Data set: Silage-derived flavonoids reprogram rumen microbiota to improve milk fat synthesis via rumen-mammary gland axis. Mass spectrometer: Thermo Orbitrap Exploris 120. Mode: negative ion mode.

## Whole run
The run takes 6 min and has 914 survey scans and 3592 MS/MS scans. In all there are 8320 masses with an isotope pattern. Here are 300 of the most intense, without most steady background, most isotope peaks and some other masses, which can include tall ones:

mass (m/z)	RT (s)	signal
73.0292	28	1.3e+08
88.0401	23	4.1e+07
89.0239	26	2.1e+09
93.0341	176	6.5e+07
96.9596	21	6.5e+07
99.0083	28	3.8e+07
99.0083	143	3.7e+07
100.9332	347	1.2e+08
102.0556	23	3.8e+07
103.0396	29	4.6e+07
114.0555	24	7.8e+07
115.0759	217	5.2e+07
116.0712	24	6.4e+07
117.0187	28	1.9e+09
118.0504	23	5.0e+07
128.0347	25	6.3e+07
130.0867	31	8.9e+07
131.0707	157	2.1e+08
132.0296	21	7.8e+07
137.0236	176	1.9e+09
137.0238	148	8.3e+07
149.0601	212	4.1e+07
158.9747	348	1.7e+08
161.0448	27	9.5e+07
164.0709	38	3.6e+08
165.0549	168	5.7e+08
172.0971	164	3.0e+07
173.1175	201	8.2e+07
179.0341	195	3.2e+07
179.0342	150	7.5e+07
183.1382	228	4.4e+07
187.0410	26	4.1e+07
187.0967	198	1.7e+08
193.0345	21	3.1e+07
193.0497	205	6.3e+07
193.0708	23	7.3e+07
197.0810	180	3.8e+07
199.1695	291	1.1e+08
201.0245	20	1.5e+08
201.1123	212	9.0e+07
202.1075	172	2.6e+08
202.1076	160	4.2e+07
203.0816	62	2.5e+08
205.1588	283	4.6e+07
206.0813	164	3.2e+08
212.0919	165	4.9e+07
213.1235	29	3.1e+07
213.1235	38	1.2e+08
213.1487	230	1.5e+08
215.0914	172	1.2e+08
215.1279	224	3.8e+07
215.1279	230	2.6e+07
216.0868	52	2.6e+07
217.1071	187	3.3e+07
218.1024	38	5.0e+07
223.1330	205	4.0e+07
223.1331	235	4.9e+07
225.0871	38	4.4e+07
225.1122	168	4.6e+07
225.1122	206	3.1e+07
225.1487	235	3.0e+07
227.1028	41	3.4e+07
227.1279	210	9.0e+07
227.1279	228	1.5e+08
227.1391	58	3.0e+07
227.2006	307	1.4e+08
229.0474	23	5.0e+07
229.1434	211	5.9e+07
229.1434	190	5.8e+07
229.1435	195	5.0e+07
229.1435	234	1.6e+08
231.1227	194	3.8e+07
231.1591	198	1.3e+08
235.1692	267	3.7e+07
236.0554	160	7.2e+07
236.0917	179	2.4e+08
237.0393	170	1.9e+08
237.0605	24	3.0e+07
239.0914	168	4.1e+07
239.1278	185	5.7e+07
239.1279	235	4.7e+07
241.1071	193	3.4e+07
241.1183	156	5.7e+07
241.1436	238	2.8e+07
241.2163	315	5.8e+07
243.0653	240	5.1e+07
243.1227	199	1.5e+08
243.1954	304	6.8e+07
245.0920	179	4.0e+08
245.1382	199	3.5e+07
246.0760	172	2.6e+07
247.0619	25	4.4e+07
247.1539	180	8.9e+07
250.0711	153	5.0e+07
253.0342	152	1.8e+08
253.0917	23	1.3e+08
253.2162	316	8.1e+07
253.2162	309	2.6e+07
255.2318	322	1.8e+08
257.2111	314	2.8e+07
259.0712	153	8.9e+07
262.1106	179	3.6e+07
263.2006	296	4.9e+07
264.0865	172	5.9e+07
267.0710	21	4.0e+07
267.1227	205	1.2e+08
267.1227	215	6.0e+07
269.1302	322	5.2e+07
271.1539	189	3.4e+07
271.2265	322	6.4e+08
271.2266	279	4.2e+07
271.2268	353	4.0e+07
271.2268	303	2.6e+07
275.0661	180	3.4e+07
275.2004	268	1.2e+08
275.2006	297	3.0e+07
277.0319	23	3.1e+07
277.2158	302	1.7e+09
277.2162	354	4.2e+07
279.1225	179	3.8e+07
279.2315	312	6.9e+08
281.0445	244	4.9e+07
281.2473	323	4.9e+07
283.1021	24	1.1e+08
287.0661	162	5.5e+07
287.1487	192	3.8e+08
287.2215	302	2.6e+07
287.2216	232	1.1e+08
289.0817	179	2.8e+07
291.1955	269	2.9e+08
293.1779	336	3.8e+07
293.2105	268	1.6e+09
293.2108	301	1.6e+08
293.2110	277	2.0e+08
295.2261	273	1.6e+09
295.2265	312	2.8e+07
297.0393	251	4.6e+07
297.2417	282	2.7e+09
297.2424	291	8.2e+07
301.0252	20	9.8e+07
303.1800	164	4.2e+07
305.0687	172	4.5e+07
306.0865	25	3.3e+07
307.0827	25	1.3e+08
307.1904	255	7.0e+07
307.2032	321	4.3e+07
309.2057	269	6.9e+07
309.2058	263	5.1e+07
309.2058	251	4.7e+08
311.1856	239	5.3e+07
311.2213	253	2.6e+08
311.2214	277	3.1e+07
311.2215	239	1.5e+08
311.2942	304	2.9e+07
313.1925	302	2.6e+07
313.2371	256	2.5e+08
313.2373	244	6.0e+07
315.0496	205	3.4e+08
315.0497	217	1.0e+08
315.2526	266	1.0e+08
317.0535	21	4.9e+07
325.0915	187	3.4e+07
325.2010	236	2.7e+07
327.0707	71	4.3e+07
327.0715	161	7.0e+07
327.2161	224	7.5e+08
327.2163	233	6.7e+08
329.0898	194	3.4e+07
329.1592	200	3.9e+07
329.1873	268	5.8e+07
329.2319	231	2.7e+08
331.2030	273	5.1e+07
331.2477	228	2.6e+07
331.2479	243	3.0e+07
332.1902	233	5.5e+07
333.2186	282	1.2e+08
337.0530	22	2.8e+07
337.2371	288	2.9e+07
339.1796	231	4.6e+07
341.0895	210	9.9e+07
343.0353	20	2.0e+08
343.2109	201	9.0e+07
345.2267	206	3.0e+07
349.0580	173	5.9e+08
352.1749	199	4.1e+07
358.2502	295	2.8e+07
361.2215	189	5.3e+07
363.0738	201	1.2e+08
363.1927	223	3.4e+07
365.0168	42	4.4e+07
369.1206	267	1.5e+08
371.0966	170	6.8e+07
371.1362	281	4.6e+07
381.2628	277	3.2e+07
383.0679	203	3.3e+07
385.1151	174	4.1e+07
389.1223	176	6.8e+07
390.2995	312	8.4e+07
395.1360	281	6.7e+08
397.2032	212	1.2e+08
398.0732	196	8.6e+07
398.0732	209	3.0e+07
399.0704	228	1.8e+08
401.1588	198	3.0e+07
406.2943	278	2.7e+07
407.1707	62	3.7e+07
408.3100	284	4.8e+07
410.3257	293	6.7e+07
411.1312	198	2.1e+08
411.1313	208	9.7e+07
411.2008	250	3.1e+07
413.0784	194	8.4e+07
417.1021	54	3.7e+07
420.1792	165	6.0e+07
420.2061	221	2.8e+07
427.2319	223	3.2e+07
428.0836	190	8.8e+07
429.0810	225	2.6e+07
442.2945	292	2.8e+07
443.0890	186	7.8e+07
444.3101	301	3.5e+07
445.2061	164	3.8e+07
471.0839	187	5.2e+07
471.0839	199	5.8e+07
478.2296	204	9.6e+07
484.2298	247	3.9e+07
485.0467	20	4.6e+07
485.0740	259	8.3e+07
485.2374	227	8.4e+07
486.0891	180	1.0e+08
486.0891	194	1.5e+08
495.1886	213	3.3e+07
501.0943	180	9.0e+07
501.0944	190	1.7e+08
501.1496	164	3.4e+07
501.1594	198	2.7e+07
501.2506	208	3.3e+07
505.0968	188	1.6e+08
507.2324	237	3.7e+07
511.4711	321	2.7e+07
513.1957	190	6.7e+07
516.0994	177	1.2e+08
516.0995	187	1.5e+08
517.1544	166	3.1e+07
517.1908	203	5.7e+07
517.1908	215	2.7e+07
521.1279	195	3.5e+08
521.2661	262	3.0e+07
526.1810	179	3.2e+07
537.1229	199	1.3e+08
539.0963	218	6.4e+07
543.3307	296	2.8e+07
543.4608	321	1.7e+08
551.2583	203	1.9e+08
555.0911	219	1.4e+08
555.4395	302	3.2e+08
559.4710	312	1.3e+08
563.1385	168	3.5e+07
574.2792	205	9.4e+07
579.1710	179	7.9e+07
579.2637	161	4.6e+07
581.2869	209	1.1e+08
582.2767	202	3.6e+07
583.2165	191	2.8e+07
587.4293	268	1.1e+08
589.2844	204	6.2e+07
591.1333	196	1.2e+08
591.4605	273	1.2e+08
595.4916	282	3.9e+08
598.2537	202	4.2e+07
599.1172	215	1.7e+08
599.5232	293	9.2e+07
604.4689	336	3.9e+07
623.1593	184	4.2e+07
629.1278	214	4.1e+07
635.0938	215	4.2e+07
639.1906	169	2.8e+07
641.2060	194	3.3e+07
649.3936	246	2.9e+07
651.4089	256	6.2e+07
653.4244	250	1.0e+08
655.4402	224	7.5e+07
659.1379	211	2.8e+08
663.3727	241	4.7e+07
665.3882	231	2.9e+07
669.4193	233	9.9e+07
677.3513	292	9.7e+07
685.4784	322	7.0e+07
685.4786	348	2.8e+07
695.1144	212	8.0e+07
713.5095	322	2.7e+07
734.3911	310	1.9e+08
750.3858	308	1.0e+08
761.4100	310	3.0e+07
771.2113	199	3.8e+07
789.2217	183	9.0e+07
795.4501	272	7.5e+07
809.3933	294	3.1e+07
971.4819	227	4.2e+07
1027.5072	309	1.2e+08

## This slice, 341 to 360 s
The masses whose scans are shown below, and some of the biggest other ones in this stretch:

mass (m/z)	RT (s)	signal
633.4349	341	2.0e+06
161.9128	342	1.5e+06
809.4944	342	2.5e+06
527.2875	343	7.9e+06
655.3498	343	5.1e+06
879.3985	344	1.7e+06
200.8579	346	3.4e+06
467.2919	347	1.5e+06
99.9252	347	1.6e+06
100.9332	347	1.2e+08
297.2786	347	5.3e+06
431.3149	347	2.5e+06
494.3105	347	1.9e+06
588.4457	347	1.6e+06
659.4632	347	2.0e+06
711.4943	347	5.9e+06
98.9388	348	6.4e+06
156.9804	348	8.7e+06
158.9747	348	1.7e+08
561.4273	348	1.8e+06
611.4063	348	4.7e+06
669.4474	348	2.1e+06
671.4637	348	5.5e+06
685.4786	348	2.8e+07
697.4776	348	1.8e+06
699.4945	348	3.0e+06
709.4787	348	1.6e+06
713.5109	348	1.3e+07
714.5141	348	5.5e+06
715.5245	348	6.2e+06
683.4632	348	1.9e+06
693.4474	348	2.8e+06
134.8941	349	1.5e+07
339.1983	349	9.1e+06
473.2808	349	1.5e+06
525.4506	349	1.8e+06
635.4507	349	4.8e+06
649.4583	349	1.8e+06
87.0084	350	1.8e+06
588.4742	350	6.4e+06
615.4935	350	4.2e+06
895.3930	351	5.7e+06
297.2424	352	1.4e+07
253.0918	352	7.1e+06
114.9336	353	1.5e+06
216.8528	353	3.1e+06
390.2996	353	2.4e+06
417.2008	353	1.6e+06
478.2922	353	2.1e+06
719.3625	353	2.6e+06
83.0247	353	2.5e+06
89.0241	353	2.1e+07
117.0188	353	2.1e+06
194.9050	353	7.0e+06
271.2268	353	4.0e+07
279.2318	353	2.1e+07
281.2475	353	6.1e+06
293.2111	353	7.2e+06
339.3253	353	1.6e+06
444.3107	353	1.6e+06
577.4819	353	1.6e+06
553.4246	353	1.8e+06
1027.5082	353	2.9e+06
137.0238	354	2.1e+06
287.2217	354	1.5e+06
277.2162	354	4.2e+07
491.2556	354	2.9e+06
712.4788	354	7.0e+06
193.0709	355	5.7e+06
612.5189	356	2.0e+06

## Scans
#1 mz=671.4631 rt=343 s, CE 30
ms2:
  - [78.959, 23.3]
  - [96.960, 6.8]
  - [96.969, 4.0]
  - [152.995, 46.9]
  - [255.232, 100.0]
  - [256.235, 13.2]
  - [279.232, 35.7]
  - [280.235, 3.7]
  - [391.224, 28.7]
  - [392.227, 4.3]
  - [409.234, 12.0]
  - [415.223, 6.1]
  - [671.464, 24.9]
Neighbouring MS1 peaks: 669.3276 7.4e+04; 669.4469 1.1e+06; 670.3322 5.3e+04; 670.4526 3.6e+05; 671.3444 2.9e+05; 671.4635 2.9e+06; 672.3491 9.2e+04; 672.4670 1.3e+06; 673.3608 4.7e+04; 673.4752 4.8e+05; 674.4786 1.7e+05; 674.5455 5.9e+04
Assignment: [M-H]- of PA 16:0_18:2, C37H69O8P (rule-based lipid annotation). Double-bond positions are not determined.
Peak formulas, by exact mass: 671.464 precursor; 415.223 C21H36O6P-; 409.234 C19H38O7P-; 391.224 C19H36O6P-; 279.232 C18H31O2-; 255.232 C16H31O2-; 152.995 C3H6O5P-; 96.969 H2O4P-; 78.959 O3P-

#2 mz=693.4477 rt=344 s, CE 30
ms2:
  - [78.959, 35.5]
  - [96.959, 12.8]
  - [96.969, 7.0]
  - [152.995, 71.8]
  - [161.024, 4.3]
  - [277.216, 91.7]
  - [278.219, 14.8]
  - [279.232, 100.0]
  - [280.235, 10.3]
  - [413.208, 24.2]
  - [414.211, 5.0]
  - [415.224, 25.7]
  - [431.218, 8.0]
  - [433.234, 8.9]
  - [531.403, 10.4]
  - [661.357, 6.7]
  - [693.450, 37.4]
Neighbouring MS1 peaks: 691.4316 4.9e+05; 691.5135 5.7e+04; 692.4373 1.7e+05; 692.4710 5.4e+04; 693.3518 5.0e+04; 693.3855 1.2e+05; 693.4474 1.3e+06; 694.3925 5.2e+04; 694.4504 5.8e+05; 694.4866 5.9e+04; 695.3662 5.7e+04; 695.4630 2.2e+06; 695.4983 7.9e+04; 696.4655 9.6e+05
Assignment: Elutes with scan 1, and together they fit one molecule, C37H69O8P, as [M-H]- there and [M+Na-2H]- here. Going by this scan only: Lipid: PA 18:2_18:3 (C39H67O8P, [M-H]-).
Peak formulas, by exact mass: 693.450 precursor; 531.403 C33H55O5-; 433.234 C21H38O7P-; 431.218 C21H36O7P-; 415.224 C21H36O6P-; 413.208 C21H34O6P-; 279.232 C18H31O2-; 277.216 C18H29O2-; 161.024 C9H5O3-; 152.995 C3H6O5P-; 96.969 H2O4P-; 78.959 O3P-

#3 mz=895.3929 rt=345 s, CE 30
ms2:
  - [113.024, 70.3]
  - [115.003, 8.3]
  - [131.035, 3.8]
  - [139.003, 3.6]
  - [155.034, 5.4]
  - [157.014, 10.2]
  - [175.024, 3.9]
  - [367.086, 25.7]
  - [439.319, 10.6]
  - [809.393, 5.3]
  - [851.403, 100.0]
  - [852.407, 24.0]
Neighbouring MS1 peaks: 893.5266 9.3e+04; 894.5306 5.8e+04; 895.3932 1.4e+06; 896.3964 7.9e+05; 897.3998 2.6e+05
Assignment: Likely formula C44H64O19 ([M-H]-, ion C44H63O19-).
Peak formulas, by exact mass: 851.403 C43H63O17-; 809.393 C41H61O16-; 439.319 C29H43O3-; 367.086 C13H19O12-; 157.014 C6H5O5-; 155.034 C7H7O4-; 115.003 C4H3O4-; 113.024 C5H5O3-

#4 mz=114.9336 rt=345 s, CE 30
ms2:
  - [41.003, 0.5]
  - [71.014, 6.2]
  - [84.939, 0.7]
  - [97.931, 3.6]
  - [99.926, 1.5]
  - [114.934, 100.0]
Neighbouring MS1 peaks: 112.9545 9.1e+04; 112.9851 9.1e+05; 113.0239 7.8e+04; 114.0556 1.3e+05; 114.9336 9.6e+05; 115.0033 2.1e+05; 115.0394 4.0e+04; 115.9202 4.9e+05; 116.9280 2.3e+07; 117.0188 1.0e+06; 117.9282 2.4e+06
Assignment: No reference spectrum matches. No formula scored well.

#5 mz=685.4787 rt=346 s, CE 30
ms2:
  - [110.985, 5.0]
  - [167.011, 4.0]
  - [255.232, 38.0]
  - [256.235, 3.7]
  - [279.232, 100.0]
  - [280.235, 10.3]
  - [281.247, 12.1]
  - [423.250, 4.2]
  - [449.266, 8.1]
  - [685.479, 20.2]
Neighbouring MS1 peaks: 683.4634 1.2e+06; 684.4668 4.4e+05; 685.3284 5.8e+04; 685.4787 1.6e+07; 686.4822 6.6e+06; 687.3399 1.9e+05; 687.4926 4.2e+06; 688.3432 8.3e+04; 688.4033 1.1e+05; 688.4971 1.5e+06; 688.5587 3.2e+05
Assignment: Likely formula C38H71O8P ([M-H]-, ion C38H70O8P-). Class: Glycerophospholipids.
Ranked candidates for C38H71O8P [M-H]-: 0.13 CCCCCC=CCC=CCCCCCCCC(=O)OCC(COP(=O)(O)OC)OC(=O)CCCCCCCCCCCCCCC (in silico); 0.11 CCCCCCC=CCCCCCCCC(=O)OCC(COP(=O)(O)OC)OC(=O)CCCCCCCC=CCCCCCCCC; 0.04 CCCCCCCC=CCCCCCCCC(=O)OCC(COP(=O)(O)OC)OC(=O)CCCCCCCC=CCCCCCCC; 0.72 something else
Peak formulas, by exact mass: 685.479 precursor; 449.266 C22H42O7P-; 423.250 C20H40O7P-; 281.247 C18H33O2-; 279.232 C18H31O2-; 255.232 C16H31O2-; 167.011 C4H8O5P-; 110.985 CH4O4P-

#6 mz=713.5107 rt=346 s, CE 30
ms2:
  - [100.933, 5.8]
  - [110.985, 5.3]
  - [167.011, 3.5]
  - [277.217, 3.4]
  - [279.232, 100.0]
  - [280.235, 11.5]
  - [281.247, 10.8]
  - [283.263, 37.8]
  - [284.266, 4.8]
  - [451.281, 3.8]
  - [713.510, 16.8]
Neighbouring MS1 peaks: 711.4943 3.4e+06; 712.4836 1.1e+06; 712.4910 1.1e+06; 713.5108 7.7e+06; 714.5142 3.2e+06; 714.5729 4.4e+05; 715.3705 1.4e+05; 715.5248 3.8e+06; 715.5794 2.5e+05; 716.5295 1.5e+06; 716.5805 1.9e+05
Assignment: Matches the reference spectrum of *OCC(COP(=O)(O)OC)O* with * = 2 chains, 36:2 in total: C40H75O8P, ion [M-H]-.
Peak formulas, by exact mass: 713.510 precursor; 283.263 C18H35O2-; 281.247 C18H33O2-; 279.232 C18H31O2-; 167.011 C4H8O5P-; 110.985 CH4O4P-

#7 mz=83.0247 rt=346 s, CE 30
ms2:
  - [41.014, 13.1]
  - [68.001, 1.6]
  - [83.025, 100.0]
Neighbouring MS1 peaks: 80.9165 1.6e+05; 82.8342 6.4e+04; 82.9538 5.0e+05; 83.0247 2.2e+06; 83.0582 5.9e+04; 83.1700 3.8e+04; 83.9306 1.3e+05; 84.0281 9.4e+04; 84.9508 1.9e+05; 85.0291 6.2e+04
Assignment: Likely formula C3H4N2O ([M-H]-, ion C3H3N2O-).
Ranked candidates for C3H4N2O [M-H]-: 0.43 N-cyanoacetamide, CC(=O)NC#N; 0.57 something else
Peak formulas, by exact mass: 83.025 precursor; 68.001 C2N2O-•

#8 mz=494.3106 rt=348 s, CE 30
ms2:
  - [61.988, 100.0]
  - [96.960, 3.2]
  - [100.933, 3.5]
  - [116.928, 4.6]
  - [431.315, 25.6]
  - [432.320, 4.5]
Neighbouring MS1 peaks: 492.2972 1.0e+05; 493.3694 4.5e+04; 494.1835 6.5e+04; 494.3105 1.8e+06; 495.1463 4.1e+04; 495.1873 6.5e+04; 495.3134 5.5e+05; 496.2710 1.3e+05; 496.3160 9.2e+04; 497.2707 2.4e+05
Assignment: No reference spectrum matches. Candidate ion formulas, none certain: C27H44NO7- 0.74.

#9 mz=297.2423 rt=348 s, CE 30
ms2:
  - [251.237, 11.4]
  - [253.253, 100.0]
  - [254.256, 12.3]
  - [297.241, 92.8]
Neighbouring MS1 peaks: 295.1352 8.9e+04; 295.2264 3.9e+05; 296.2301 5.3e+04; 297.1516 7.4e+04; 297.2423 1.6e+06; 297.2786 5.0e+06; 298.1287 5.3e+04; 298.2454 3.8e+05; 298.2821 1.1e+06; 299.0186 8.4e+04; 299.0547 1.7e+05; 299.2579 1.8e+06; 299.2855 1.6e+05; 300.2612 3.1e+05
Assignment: Ion formula C18H33O3-; adduct and structure open.
Peak formulas, by exact mass: 297.241 precursor; 253.253 C17H33O-; 251.237 C17H31O-

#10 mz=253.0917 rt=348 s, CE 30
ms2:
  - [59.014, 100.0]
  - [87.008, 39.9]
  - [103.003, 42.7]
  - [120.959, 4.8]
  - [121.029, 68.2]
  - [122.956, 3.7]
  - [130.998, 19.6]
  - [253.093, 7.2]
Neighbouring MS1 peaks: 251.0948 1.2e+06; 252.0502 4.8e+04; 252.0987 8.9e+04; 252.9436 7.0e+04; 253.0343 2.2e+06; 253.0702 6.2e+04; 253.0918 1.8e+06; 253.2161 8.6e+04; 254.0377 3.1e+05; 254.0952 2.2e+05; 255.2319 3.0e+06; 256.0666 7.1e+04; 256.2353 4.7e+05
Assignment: Ion formula C9H17O8-; adduct and structure open.
Ranked candidates for C7H14O6 [M+CH3COO]-: 0.10 Quebrachitol, COC1C(O)C(O)C(O)C(O)C1O; 0.04 Methyl beta-galactoside, COC1OC(CO)C(O)C(O)C1O; 0.86 something else
Peak formulas, by exact mass: 253.093 precursor; 130.998 C4H3O5-; 121.029 C7H5O2-; 103.003 C3H3O4-; 87.008 C3H3O3-; 59.014 C2H3O2-

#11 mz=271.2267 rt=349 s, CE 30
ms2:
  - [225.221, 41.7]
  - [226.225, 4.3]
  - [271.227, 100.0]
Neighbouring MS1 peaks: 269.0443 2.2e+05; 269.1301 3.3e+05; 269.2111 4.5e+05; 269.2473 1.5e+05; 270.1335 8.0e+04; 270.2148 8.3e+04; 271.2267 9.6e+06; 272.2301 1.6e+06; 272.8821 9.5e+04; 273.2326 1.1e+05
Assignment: Ion formula C16H31O3-; adduct and structure open. Class: Fatty Acyls.
Peak formulas, by exact mass: 271.227 precursor; 225.221 C15H29O-

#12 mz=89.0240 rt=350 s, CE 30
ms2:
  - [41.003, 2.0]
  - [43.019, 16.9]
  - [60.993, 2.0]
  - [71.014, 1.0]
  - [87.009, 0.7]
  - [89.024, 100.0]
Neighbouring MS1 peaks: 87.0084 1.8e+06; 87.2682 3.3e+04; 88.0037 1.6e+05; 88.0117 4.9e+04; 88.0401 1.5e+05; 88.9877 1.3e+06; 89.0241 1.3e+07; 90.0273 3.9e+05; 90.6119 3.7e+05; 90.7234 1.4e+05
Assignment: Ion formula C3H5O3-; adduct and structure open.
Peak formulas, by exact mass: 89.024 precursor; 71.014 C3H3O2-; 60.993 CHO3-; 43.019 C2H3O-; 41.003 C2HO-

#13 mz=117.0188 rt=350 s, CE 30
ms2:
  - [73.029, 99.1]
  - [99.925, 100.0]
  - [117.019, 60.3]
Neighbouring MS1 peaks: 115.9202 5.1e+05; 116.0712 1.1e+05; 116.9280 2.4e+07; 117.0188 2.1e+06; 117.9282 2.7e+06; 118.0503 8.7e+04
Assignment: Likely formula C4H6O4 ([M-H]-, ion C4H5O4-). The spectrum may be mixed.

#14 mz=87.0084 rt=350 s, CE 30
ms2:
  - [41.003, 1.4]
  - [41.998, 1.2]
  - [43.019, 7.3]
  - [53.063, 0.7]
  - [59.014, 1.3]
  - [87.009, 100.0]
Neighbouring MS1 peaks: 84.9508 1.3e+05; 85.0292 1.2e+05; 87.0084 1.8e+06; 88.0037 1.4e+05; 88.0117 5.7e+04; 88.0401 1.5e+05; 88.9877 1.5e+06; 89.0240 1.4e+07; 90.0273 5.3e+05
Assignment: Ion formula C3H3O3-; adduct and structure open.
Peak formulas, by exact mass: 87.009 precursor; 59.014 C2H3O2-; 43.019 C2H3O-; 41.003 C2HO-

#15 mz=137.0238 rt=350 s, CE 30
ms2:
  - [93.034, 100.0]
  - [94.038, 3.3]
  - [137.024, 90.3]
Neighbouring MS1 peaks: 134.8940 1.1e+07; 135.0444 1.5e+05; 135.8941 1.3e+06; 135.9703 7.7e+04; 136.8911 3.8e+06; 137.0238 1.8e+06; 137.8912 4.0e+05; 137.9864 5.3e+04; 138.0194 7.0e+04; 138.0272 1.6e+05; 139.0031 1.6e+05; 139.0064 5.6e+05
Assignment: Likely formula C7H6O3 ([M-H]-, ion C7H5O3-).
Ranked candidates for C7H6O3 [M-H]-: 0.24 4-Hydroxybenzoic acid, O=C(O)c1ccc(O)cc1; 0.15 Salicylic acid, O=C(O)c1ccccc1O; 0.03 3-oxocyclohexa-1,4-diene-1-carboxylic acid, O=C1C=CCC(C(=O)O)=C1; 0.58 something else
Peak formulas, by exact mass: 137.024 precursor; 93.034 C6H5O-

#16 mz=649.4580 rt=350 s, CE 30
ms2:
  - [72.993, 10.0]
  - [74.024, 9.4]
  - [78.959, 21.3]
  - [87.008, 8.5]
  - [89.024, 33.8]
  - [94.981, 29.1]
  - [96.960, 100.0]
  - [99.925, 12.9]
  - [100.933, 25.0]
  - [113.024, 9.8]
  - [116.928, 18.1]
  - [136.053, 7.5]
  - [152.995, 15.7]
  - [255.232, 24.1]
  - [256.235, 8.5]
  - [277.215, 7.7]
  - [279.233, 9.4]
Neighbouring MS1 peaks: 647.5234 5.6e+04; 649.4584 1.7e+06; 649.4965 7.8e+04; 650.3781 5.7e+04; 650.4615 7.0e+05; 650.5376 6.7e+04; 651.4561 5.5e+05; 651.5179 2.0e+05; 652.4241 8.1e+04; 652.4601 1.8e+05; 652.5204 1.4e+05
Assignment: Tentative composition C38H66O6P-. Another ion of the same compound would help confirm this.

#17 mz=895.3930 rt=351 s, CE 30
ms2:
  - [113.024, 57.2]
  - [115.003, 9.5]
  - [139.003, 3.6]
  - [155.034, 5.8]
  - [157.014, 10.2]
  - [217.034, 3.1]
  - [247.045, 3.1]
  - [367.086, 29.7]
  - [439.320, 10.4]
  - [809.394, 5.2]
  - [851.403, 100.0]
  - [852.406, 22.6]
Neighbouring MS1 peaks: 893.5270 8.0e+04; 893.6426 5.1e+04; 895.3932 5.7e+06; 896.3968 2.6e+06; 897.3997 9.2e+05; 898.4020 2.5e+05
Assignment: Likely formula C44H64O19 ([M-H]-, ion C44H63O19-).
Peak formulas, by exact mass: 851.403 C43H63O17-; 809.394 C41H61O16-; 439.320 C29H43O3-; 367.086 C13H19O12-; 157.014 C6H5O5-; 155.034 C7H7O4-; 115.003 C4H3O4-; 113.024 C5H5O3-

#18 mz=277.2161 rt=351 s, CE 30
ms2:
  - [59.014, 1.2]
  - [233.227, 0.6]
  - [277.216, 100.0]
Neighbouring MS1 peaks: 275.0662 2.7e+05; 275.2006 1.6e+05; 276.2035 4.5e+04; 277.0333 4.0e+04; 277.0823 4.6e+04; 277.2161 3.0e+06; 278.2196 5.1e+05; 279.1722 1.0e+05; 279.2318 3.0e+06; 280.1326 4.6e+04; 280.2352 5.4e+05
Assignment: Ion formula C18H29O2-; adduct and structure open. Class: Fatty Acyls. May be an in-source fragment.
Peak formulas, by exact mass: 277.216 precursor; 233.227 C17H29-; 59.014 C2H3O2-

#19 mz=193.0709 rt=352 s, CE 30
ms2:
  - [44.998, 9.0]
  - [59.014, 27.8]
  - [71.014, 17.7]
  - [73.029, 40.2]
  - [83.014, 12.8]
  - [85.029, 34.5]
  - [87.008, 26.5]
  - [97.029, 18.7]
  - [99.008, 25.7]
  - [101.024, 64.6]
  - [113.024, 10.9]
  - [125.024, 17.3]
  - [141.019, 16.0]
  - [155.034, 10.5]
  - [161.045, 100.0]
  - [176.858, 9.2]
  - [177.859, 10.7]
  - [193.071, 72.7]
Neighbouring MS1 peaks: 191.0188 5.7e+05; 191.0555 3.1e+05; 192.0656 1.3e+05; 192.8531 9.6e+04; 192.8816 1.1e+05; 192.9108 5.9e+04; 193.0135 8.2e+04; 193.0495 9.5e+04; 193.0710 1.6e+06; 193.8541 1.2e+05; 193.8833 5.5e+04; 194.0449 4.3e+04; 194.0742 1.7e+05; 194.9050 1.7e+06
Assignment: C7H14O6, [M-H]-: Quebrachitol or an isomer (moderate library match). COC1C(O)C(O)C(O)C(O)C1O. (Organic oxygen compounds > Organooxygen compounds).
Peak formulas, by exact mass: 193.071 precursor; 161.045 C6H9O5-; 141.019 C6H5O4-; 125.024 C6H5O3-; 113.024 C5H5O3-; 101.024 C4H5O3-; 99.008 C4H3O3-; 97.029 C5H5O2-; 87.008 C3H3O3-; 85.029 C4H5O2-; 83.014 C4H3O2-; 73.029 C3H5O2-; 71.014 C3H3O2-; 59.014 C2H3O2-

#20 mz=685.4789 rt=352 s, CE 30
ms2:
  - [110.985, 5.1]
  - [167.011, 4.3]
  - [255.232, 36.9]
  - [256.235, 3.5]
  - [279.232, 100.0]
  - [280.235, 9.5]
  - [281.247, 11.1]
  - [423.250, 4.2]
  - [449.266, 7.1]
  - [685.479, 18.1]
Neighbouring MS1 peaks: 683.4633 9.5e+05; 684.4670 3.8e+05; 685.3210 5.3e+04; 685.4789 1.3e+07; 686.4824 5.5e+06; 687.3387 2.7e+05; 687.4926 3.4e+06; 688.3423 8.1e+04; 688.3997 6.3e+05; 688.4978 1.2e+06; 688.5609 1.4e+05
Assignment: Likely formula C38H71O8P ([M-H]-, ion C38H70O8P-).
Ranked candidates for C38H71O8P [M-H]-: 0.13 CCCCCC=CCC=CCCCCCCCC(=O)OCC(COP(=O)(O)OC)OC(=O)CCCCCCCCCCCCCCC (in silico); 0.11 CCCCCCC=CCCCCCCCC(=O)OCC(COP(=O)(O)OC)OC(=O)CCCCCCCC=CCCCCCCCC; 0.04 CCCCCCCC=CCCCCCCCC(=O)OCC(COP(=O)(O)OC)OC(=O)CCCCCCCC=CCCCCCCC; 0.72 something else
Peak formulas, by exact mass: 685.479 precursor; 449.266 C22H42O7P-; 423.250 C20H40O7P-; 281.247 C18H33O2-; 279.232 C18H31O2-; 255.232 C16H31O2-; 167.011 C4H8O5P-; 110.985 CH4O4P-

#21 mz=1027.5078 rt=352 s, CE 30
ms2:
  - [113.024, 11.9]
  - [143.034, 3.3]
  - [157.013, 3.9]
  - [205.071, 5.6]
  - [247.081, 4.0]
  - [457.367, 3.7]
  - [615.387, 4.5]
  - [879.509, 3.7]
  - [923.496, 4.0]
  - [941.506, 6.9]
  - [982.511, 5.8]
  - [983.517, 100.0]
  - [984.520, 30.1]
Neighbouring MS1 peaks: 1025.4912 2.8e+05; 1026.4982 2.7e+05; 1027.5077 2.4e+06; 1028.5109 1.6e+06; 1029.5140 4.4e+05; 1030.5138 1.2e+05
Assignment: Likely formula C51H80O21 ([M-H]-, ion C51H79O21-). Class: Prenol lipids.
Ranked candidates for C51H80O21 [M-H]-: 0.16 3-(4'O-Malonyl)Rha(1-2)Gal(1-2)GluA-Soyasaponenol B( NMR), CC1OC(OC2C(OC3C(OC4CCC5(C)C(CCC6(C)C5CC=C5C7CC(C)(C)CC(O)C7(C)CCC56C)C4(C)CO)OC(C(=O)O)C(O)C3O)OC(CO)C(O)C2O)C(O)C(O)C1OC(=O)CC(=O)O; 0.06 CC1OC(OC2CCC3(C)C(CCC4(C)C3C=CC35OCC6(CCC(C)(C)CC63)C(O)CC45C)C2(C)CO)C(OC2OC(COC(=O)CC(=O)O)C(O)C(O)C2O)C(OC2OC(CO)C(O)C(O)C2O)C1O; 0.78 something else
Peak formulas, by exact mass: 983.517 C50H79O19-; 941.506 C48H77O18-; 923.496 C48H75O17-; 615.387 C36H55O8-; 247.081 C10H15O7-; 205.071 C8H13O6-; 113.024 C5H5O3-

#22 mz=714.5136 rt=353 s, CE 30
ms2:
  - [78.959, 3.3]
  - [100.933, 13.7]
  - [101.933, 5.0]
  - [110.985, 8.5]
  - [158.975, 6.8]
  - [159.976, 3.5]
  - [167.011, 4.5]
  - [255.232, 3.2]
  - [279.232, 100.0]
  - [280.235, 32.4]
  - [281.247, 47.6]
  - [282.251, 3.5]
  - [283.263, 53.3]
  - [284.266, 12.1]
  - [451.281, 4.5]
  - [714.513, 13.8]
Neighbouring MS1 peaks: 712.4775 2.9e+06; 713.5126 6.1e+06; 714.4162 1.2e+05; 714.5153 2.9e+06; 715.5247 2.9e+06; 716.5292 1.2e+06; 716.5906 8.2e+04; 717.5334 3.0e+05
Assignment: [M-H]- of C40H75O8P; a weak lead is CCCCCC=CCC=CCCCCCCCC(=O)OC(COC(=O)CCCCCCCCCCCCCCCCC)COP(=O)(O)OC or something close to it. The selected precursor is its M+1 isotope peak.

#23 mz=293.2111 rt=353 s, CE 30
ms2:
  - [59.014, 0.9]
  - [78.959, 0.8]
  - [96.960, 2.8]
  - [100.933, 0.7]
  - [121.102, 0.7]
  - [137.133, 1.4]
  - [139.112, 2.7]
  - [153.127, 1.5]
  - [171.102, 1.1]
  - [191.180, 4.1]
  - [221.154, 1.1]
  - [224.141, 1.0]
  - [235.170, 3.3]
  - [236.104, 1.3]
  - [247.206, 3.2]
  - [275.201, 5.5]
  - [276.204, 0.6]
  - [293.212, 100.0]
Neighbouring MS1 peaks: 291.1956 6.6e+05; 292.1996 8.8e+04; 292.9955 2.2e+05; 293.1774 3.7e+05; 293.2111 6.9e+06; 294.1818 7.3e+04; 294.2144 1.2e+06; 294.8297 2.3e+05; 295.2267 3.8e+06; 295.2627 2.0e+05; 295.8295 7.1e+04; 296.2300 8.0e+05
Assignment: Ion formula C18H29O3-; adduct and structure open. Class: Fatty Acyls.
Peak formulas, by exact mass: 293.212 precursor; 275.201 C18H27O2-; 247.206 C17H27O-; 235.170 C15H23O2-; 224.141 C13H20O3-•; 221.154 C14H21O2-; 191.180 C14H23-; 171.102 C9H15O3-; 153.127 C10H17O-; 139.112 C9H15O-; 137.133 C10H17-; 121.102 C9H13-; 59.014 C2H3O2-

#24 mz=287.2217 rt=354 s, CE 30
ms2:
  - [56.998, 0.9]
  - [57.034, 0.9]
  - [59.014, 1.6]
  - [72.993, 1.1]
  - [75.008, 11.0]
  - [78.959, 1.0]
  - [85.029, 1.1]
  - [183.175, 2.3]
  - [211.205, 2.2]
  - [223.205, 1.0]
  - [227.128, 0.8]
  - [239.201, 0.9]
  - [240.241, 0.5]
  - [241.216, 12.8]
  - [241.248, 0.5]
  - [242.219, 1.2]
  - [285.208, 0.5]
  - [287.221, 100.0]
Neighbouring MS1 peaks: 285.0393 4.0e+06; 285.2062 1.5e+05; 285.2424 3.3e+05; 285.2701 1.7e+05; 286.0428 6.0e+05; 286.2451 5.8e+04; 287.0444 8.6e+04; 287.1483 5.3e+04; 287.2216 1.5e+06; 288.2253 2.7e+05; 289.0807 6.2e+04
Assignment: Ion formula C16H31O4-; adduct and structure open.
Peak formulas, by exact mass: 287.221 precursor; 241.216 C15H29O2-; 239.201 C15H27O2-; 223.205 C15H27O-; 211.205 C14H27O-; 183.175 C12H23O-; 85.029 C4H5O2-; 75.008 C2H3O3-; 72.993 C2HO3-; 59.014 C2H3O2-; 57.034 C3H5O-; 56.998 C2HO2-

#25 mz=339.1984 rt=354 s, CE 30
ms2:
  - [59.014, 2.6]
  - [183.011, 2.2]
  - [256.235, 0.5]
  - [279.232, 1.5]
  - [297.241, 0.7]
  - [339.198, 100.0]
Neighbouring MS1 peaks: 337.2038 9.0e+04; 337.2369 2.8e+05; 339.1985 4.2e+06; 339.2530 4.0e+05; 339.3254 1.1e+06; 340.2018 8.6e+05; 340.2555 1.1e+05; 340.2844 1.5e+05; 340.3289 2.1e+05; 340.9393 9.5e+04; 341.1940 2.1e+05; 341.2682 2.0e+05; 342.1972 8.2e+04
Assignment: Likely formula C19H32O3S ([M-H]-, ion C19H31O3S-). Class: Benzene and substituted derivatives.
Peak formulas, by exact mass: 339.198 precursor; 279.232 C18H31O2-; 183.011 C8H7O3S-; 59.014 C2H3O2-

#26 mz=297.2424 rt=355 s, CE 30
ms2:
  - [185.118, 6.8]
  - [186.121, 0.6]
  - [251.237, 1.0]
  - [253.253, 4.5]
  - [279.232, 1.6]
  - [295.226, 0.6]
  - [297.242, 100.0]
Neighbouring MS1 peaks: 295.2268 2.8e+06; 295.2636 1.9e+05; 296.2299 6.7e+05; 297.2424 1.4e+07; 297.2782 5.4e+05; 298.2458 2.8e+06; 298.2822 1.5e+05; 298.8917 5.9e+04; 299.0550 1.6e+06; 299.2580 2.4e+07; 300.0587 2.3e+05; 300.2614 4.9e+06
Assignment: Ion formula C18H33O3-; adduct and structure open. Class: Fatty Acyls.
Peak formulas, by exact mass: 297.242 precursor; 279.232 C18H31O2-; 253.253 C17H33O-; 251.237 C17H31O-; 185.118 C10H17O3-

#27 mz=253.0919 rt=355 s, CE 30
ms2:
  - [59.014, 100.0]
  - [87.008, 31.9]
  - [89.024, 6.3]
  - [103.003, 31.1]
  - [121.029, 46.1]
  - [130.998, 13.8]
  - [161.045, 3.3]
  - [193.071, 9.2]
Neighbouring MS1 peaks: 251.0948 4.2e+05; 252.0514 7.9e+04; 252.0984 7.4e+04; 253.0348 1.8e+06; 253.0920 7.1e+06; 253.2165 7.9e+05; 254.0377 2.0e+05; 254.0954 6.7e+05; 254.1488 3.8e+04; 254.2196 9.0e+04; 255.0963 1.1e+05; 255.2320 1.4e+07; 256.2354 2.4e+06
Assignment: Ion formula C9H17O8-; adduct and structure open.
Ranked candidates for C7H14O6 [M+CH3COO]-: 0.10 Quebrachitol, COC1C(O)C(O)C(O)C(O)C1O; 0.04 Methyl beta-galactoside, COC1OC(CO)C(O)C(O)C1O; 0.86 something else
Peak formulas, by exact mass: 193.071 C7H13O6-; 130.998 C4H3O5-; 121.029 C7H5O2-; 103.003 C3H3O4-; 89.024 C3H5O3-; 87.008 C3H3O3-; 59.014 C2H3O2-

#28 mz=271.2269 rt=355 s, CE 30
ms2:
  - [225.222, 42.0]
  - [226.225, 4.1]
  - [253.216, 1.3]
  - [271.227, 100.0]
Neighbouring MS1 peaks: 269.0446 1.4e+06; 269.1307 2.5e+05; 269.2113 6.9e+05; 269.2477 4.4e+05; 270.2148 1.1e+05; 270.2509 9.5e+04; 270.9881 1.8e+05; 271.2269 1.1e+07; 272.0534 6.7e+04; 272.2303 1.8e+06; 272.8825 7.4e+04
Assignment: Ion formula C16H31O3-; adduct and structure open. Class: Fatty Acyls.
Peak formulas, by exact mass: 271.227 precursor; 225.222 C15H29O-

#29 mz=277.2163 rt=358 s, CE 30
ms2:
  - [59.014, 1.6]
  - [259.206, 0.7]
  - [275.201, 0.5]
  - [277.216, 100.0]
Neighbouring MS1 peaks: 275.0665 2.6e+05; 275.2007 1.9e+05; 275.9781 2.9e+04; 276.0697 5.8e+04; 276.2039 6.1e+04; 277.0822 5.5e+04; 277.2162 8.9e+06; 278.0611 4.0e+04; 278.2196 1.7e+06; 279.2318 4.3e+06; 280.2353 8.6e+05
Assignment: Likely formula C18H30O2 ([M-H]-, ion C18H29O2-). Class: Fatty Acyls.
Peak formulas, by exact mass: 277.216 precursor; 259.206 C18H27O-; 59.014 C2H3O2-

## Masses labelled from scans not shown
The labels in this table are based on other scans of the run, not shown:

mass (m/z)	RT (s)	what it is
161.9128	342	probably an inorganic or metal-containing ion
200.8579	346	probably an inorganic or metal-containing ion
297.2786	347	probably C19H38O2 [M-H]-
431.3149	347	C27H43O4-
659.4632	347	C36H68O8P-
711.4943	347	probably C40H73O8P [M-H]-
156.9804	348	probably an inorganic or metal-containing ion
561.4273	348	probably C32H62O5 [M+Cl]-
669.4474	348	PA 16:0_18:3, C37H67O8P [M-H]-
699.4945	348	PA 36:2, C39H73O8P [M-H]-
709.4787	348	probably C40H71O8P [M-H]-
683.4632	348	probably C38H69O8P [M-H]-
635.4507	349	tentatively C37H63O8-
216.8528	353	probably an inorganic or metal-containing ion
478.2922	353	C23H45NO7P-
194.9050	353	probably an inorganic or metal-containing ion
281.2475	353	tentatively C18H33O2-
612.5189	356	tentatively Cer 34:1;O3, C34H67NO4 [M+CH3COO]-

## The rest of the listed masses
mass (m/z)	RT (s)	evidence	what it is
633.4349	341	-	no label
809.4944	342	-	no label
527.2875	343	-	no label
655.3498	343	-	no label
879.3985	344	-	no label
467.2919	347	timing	probably [M+Cl]- of the molecule that gives 431.3149 (C27H44O4)
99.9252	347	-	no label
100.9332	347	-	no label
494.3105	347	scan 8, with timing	probably [M+NO3]- of the molecule that gives 431.3149 (C27H44O4)
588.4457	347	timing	probably [M+NO3]- of the molecule that gives 561.4273 (C32H62O5)
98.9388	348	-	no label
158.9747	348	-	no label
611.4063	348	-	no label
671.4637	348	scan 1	PA 16:0_18:2, C37H69O8P [M-H]-
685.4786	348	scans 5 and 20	probably C38H71O8P [M-H]-
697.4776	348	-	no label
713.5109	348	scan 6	probably C40H75O8P [M-H]-
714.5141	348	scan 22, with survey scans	probably an isotope peak of 713.5109
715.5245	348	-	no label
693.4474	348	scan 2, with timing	PA 18:2_18:3, C39H67O8P [M-H]-, though it may just be [M+Na-2H]- of the molecule that gives 671.4637 (PA 16:0_18:2)
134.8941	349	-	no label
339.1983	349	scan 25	probably C19H32O3S [M-H]-
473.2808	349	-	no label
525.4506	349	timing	probably [M-H]- of the molecule that gives 561.4273 (C32H62O5)
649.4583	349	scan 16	tentatively C38H66O6P-
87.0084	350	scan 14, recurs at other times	C3H3O3- (perhaps background, or a peak's tail)
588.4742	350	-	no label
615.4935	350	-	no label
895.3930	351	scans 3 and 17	probably C44H64O19 [M-H]-
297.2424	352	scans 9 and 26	C18H33O3-
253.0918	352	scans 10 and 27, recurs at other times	C9H17O8- (perhaps background, or a peak's tail)
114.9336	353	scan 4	no label
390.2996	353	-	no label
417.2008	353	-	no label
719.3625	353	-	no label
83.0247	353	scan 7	probably C3H4N2O [M-H]-
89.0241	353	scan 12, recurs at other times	C3H5O3- (perhaps background, or a peak's tail)
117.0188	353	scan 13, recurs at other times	probably C4H6O4 [M-H]- (the spectrum may be mixed) (perhaps background, or a peak's tail)
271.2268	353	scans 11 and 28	C16H31O3-
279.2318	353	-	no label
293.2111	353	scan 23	C18H29O3-
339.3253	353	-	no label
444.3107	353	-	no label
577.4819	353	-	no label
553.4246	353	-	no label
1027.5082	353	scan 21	probably C51H80O21 [M-H]-
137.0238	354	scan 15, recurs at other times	probably C7H6O3 [M-H]- (perhaps background, or a peak's tail)
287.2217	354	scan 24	C16H31O4-
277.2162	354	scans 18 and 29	probably C18H30O2 [M-H]-
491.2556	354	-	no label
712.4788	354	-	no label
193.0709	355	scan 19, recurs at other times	tentatively Quebrachitol or an isomer, C7H14O6 [M-H]- (perhaps background, or a peak's tail)

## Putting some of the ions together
- At 347 s, 3 masses probably come from one molecule, C27H44O4: 431.3149 [M-H]-, 467.2919 [M+Cl]- and 494.3105 [M+NO3]-.
- At 348 s, 3 masses probably come from one molecule, C32H62O5: 561.4273 [M+Cl]-, 525.4506 [M-H]- and 588.4457 [M+NO3]-.